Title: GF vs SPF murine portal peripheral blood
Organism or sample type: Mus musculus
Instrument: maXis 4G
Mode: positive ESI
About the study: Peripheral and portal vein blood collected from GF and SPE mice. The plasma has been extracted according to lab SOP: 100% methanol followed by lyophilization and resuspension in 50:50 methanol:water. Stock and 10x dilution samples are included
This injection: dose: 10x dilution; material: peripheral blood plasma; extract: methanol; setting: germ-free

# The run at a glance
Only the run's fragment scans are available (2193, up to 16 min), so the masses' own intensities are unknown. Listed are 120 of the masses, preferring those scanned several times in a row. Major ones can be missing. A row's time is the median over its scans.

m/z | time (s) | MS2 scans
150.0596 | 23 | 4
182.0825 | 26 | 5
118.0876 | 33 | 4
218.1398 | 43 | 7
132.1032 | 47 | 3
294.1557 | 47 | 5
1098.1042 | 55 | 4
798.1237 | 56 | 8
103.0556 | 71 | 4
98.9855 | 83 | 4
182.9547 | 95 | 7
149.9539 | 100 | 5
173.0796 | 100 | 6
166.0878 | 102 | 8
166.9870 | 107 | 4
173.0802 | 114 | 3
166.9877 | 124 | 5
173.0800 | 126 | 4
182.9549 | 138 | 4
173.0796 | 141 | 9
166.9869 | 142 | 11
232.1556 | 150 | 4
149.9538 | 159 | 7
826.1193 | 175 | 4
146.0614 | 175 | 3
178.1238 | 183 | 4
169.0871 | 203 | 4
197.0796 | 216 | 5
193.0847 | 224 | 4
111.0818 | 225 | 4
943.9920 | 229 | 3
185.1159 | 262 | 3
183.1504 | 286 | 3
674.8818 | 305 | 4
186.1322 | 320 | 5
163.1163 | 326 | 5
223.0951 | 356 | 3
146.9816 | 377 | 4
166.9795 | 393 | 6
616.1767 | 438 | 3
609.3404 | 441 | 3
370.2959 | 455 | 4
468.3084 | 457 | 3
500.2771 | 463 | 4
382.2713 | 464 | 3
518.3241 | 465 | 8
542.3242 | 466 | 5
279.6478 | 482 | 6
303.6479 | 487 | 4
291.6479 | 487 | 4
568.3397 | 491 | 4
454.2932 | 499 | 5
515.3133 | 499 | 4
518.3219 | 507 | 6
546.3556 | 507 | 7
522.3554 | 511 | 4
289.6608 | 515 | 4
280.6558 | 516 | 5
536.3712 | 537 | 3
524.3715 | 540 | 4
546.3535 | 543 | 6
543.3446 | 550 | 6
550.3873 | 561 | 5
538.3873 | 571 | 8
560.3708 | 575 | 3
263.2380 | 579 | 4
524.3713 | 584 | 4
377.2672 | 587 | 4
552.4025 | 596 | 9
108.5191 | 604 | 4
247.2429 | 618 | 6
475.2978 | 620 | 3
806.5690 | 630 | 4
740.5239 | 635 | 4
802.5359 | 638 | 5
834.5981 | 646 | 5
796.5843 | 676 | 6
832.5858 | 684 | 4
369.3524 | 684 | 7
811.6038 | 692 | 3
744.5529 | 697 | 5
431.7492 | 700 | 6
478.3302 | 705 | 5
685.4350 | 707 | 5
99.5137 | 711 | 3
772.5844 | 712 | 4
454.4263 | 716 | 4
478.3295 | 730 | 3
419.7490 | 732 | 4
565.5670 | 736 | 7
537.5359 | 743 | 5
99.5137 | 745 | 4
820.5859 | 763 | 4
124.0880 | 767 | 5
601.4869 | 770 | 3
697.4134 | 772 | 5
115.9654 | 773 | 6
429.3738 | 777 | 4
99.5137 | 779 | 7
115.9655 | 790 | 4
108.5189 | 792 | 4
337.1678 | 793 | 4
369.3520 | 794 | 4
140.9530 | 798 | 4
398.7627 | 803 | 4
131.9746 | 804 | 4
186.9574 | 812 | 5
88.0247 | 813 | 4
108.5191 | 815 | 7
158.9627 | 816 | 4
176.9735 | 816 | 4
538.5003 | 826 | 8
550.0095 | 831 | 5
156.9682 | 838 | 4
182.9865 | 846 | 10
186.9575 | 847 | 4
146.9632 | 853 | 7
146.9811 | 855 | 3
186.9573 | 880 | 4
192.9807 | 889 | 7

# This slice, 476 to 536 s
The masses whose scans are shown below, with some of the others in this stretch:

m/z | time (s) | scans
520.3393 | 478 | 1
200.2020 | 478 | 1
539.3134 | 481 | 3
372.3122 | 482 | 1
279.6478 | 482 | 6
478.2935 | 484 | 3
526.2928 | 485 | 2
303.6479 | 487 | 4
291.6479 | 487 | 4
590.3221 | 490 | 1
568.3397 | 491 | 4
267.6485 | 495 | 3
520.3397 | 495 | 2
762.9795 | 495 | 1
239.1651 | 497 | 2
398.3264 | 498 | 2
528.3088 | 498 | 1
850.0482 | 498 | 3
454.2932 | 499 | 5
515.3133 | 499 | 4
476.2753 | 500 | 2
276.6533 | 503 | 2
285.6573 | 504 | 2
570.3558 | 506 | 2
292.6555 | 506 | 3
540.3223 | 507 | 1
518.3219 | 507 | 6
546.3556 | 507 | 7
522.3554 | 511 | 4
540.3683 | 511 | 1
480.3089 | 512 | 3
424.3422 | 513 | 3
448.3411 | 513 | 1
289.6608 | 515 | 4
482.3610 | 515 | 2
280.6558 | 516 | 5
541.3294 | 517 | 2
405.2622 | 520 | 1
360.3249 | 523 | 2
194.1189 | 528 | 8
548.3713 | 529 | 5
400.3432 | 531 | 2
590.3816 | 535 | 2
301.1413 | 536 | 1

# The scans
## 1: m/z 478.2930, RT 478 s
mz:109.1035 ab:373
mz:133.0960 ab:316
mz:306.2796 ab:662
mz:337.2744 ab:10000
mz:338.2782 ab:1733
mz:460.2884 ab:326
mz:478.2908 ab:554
Lipid: LPE 18:2 (C23H44NO7P, [M+H]+).

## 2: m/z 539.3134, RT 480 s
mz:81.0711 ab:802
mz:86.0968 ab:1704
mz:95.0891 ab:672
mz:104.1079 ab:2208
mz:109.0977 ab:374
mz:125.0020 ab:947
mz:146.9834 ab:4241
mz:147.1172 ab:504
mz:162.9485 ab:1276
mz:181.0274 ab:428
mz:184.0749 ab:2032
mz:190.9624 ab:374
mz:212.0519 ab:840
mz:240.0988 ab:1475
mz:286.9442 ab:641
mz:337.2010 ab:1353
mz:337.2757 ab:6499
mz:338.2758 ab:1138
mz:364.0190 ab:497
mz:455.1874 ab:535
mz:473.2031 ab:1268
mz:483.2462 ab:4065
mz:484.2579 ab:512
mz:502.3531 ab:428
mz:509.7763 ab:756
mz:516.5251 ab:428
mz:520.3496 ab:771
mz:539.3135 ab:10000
No annotation.

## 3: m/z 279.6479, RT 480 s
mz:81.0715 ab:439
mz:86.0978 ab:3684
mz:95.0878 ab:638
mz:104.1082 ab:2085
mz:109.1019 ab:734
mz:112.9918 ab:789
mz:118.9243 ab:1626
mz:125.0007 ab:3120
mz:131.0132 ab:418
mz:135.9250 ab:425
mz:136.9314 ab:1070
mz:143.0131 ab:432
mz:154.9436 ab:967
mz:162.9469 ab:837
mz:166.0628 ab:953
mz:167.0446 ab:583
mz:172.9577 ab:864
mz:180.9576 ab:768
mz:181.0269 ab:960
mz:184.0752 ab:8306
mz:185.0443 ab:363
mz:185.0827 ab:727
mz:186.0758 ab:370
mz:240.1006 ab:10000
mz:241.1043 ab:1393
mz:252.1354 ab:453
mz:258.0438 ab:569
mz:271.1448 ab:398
No confident match or formula.

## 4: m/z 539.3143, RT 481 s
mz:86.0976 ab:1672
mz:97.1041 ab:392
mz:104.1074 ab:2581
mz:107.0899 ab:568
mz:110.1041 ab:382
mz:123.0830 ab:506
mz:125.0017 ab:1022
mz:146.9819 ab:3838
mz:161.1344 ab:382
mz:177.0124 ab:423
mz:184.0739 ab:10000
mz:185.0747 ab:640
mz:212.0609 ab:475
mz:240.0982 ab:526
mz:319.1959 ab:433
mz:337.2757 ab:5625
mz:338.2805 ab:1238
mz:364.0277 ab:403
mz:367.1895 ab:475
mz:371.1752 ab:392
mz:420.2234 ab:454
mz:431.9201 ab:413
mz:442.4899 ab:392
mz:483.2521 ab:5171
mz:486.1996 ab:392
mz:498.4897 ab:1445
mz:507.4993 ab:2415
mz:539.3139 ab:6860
Unassigned.

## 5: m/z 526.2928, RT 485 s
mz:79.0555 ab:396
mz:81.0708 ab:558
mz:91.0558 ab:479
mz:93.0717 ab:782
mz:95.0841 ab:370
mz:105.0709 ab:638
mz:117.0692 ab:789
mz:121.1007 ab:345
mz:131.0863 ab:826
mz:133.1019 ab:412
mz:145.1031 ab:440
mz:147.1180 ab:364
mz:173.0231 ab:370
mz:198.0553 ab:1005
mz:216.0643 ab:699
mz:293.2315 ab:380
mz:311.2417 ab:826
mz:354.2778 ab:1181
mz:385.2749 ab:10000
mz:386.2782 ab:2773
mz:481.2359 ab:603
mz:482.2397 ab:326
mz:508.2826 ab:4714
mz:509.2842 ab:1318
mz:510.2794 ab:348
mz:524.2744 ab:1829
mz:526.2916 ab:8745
LPE 22:6, C27H44NO7P, [M+H]+; lysophosphatidylethanolamine by its class-specific fragments. The chain is known only by its carbons and double bonds.
Peak formulas, by exact mass:
81.0708 C6H9+
91.0558 C7H7+
105.0709 C8H9+
131.0863 C10H11+
133.1019 C10H13+
145.1031 C11H13+
198.0553 C5H13NO5P+
216.0643 C5H15NO6P+
526.2916 C27H45NO7P+ (precursor)

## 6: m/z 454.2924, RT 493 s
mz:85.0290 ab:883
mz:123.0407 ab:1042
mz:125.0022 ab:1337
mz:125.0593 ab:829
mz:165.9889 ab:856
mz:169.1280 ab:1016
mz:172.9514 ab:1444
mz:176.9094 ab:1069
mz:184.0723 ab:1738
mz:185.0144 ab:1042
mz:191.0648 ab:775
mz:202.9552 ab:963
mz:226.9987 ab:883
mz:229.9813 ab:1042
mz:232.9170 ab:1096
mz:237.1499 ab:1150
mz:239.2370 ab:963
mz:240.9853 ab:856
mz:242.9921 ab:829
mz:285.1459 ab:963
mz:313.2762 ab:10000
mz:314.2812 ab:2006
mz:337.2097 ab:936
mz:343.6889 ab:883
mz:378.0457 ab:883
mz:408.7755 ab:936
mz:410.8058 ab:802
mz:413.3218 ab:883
Best ion formula, uncertain: C21H45NO7P+.

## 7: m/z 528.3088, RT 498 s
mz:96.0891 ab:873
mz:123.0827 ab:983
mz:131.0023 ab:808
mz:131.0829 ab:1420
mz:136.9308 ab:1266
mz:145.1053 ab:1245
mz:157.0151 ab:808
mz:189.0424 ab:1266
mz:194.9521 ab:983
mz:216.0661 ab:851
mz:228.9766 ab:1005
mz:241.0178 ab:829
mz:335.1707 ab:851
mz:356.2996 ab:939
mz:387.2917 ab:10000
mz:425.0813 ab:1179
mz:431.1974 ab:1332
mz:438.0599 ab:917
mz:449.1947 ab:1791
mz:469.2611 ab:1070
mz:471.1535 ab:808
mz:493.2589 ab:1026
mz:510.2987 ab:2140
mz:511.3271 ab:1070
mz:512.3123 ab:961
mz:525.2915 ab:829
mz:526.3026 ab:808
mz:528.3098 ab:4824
Composition C27H47NO7P+; not identified further.

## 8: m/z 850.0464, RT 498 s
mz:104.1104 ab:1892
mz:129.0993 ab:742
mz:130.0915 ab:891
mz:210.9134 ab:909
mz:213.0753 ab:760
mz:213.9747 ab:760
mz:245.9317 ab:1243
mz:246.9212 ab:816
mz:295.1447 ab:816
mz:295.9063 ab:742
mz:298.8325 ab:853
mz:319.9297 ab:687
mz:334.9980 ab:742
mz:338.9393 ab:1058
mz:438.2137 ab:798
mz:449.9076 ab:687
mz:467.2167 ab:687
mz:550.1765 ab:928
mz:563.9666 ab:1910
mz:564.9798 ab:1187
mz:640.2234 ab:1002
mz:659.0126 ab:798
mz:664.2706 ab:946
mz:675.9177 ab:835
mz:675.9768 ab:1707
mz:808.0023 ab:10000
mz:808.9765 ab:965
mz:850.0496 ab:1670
Precursor loses C3H6 to 808.0023.

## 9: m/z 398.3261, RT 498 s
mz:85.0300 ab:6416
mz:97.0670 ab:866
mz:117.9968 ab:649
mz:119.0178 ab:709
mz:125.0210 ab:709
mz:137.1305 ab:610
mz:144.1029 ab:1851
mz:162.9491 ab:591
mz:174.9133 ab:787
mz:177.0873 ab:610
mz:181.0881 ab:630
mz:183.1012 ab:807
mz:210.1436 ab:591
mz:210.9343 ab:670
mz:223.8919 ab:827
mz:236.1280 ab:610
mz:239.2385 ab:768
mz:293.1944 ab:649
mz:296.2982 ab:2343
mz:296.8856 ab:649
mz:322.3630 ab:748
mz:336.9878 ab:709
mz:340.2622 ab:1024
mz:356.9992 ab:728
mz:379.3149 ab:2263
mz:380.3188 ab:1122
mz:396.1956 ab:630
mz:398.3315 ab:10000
Best ion formula, uncertain: C23H44NO4+. (p = 0.79). Class: Fatty Acyls.
Peak formulas, by exact mass:
85.0300 C4H5O2+
144.1029 C7H14NO2+
181.0881 C10H13O3+
239.2385 C16H31O+
296.2982 C19H38NO+
398.3315 C23H44NO4+ (precursor)

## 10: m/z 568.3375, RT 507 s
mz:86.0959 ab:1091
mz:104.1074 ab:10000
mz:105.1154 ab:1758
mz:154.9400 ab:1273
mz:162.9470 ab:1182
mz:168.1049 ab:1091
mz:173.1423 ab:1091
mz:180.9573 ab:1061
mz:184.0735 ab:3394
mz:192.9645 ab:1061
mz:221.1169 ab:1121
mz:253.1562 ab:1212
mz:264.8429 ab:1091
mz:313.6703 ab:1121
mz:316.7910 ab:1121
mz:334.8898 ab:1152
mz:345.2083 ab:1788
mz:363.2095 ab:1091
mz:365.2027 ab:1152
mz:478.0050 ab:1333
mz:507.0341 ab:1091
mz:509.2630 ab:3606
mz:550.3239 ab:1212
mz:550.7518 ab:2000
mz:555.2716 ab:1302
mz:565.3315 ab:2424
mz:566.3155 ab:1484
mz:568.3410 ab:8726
A weak lead: LPC 20:3, C28H52NO7P, [M+Na]+.

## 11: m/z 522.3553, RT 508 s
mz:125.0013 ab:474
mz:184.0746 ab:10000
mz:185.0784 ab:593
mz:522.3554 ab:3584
Composition C26H53NO7P+; not identified further. (p = 1.00). Class: Glycerophospholipids.
Peak formulas, by exact mass:
125.0013 C2H6O4P+
184.0746 C5H15NO4P+
522.3554 C26H53NO7P+ (precursor)

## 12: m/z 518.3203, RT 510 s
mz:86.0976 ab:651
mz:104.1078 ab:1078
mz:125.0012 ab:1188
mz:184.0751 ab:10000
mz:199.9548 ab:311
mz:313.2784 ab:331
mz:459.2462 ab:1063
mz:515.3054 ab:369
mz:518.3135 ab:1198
Composition C24H50NNaO7P+; not identified further. (p = 1.00). Class: Glycerophospholipids.
Peak formulas, by exact mass:
86.0976 C5H12N+
104.1078 C5H14NO+

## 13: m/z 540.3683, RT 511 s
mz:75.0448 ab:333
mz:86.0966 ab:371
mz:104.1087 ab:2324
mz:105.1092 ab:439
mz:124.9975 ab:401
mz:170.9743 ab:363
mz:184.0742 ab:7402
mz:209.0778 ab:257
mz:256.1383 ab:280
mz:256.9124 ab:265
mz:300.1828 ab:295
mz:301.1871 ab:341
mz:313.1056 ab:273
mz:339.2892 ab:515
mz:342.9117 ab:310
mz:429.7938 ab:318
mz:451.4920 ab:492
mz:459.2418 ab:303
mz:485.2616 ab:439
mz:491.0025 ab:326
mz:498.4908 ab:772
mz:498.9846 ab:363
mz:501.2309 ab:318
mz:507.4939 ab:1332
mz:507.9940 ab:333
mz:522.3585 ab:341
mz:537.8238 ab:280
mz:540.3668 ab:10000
C26H55NO8P+; most likely C26H54NO8P as [M+H]+. No structure assigned. This scan alone may not settle the call. (p = 0.71).
Peak formulas, by exact mass:
75.0448 C3H7O2+
86.0966 C5H12N+
104.1087 C5H14NO+
184.0742 C5H15NO4P+
522.3585 C26H53NO7P+
540.3668 C26H55NO8P+ (precursor)

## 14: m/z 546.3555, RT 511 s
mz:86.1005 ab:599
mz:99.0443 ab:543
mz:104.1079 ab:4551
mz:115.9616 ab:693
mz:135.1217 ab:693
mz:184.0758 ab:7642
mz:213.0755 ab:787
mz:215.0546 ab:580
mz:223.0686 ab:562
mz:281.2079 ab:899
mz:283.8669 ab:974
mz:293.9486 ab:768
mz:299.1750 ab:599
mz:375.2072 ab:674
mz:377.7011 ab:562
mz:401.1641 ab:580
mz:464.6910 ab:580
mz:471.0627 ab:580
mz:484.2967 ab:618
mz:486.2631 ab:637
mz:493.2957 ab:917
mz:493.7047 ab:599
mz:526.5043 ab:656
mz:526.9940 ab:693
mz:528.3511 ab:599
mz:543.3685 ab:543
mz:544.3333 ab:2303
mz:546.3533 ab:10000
Level 3: LPC 20:3 | C28H52NO7P | [M+H]+.
Peak formulas, by exact mass:
99.0443 C5H7O2+
104.1079 C5H14NO+
184.0758 C5H15NO4P+
528.3511 C28H51NO6P+
546.3533 C28H53NO7P+ (precursor)

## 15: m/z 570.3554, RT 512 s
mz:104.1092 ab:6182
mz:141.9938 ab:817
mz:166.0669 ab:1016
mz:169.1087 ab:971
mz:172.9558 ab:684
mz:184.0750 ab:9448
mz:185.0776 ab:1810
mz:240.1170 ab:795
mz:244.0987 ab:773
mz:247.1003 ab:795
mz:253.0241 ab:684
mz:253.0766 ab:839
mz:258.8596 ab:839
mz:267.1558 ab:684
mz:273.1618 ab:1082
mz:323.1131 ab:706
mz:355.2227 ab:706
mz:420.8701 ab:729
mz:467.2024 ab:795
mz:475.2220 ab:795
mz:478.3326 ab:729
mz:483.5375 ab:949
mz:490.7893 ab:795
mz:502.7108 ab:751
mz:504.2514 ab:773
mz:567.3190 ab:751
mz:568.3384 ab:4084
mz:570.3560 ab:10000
Level 3: LPC 22:5 | C30H52NO7P | [M+H]+. Double-bond position and branching are not determined.
Peak formulas, by exact mass:
166.0669 C12H8N+
184.0750 C5H15NO4P+
244.0987 C14H14NO3+
478.3326 C24H49NO6P+
570.3560 C30H53NO7P+ (precursor)

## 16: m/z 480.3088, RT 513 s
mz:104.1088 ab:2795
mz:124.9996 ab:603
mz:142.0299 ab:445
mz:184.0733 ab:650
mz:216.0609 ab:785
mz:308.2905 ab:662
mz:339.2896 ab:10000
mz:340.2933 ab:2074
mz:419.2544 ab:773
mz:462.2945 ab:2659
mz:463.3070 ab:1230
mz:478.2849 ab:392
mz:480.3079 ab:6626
Level 4: C23H47NO7P+.

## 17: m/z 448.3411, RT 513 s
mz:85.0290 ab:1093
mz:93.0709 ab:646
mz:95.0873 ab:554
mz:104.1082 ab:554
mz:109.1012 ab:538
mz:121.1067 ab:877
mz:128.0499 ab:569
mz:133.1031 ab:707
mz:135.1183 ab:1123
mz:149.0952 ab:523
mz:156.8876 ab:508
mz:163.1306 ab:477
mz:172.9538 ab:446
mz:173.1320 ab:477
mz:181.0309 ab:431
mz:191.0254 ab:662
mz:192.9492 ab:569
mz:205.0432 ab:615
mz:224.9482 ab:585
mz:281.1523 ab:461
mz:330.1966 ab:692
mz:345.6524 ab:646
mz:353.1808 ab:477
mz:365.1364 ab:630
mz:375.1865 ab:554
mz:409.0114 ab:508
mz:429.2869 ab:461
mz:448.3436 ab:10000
Best ion formula, uncertain: C27H46NO4+.

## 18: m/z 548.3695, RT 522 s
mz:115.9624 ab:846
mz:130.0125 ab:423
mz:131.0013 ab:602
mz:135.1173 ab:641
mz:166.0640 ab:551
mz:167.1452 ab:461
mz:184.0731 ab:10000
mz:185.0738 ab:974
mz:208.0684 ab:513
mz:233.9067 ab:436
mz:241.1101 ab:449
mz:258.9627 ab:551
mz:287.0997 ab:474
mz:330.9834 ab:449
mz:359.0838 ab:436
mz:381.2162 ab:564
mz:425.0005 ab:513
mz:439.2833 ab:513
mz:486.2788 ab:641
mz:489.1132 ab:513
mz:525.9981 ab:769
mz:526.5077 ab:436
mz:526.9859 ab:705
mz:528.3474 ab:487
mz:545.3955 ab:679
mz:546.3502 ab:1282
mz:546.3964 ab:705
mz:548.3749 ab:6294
Best ion formula, uncertain: C28H55NO7P+.

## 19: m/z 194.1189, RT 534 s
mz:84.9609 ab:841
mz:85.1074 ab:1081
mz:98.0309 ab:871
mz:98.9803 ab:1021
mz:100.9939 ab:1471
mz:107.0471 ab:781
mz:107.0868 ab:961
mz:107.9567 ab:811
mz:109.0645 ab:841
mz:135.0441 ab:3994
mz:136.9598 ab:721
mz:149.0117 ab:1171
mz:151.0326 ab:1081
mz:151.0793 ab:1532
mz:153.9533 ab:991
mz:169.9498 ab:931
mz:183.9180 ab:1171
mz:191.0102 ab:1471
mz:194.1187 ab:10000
Best ion formula, uncertain: C11H16NO2+. This scan alone may not settle the call.

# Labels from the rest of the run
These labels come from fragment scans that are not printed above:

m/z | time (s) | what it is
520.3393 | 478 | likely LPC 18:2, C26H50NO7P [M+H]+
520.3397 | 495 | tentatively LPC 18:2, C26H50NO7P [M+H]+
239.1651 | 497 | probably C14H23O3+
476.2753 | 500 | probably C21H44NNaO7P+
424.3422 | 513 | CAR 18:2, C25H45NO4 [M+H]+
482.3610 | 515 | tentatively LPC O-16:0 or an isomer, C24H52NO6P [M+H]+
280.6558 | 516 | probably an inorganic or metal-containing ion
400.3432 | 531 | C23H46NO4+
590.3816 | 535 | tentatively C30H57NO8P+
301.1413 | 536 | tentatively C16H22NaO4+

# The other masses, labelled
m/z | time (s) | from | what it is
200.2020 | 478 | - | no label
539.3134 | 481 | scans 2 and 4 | no label
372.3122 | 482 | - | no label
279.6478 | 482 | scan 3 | no label
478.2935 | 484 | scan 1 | LPE 18:2, C23H44NO7P [M+H]+
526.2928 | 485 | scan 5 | LPE 22:6, C27H44NO7P [M+H]+
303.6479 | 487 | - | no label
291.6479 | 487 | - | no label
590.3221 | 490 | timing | probably [M+2Na-H]+ of the molecule that gives 568.3397 (tentatively LPC 20:3)
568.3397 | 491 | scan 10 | tentatively LPC 20:3, C28H52NO7P [M+Na]+
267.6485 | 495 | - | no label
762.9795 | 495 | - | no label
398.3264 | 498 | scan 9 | tentatively C23H44NO4+
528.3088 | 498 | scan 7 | probably C27H47NO7P+
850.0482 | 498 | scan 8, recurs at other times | no label (perhaps background, or a peak's tail)
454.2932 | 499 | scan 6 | tentatively C21H45NO7P+
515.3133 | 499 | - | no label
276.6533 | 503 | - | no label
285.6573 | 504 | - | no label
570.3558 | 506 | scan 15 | LPC 22:5, C30H52NO7P [M+H]+
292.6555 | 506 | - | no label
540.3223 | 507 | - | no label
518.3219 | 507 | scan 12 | C24H50NNaO7P+
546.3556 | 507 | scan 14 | LPC 20:3, C28H52NO7P [M+H]+
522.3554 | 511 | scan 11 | C26H53NO7P+
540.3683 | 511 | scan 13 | probably C26H54NO8P [M+H]+
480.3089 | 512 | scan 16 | C23H47NO7P+
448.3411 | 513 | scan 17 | tentatively C27H46NO4+
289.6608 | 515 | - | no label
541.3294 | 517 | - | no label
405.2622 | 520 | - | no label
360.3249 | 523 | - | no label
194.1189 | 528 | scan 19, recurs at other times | tentatively C11H16NO2+ (perhaps background, or a peak's tail)
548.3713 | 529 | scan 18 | tentatively C28H55NO7P+

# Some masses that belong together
- At 491 s, 2 masses probably come from one molecule, tentatively LPC 20:3 (C28H52NO7P): 568.3397 [M+Na]+ and 590.3221 [M+2Na-H]+.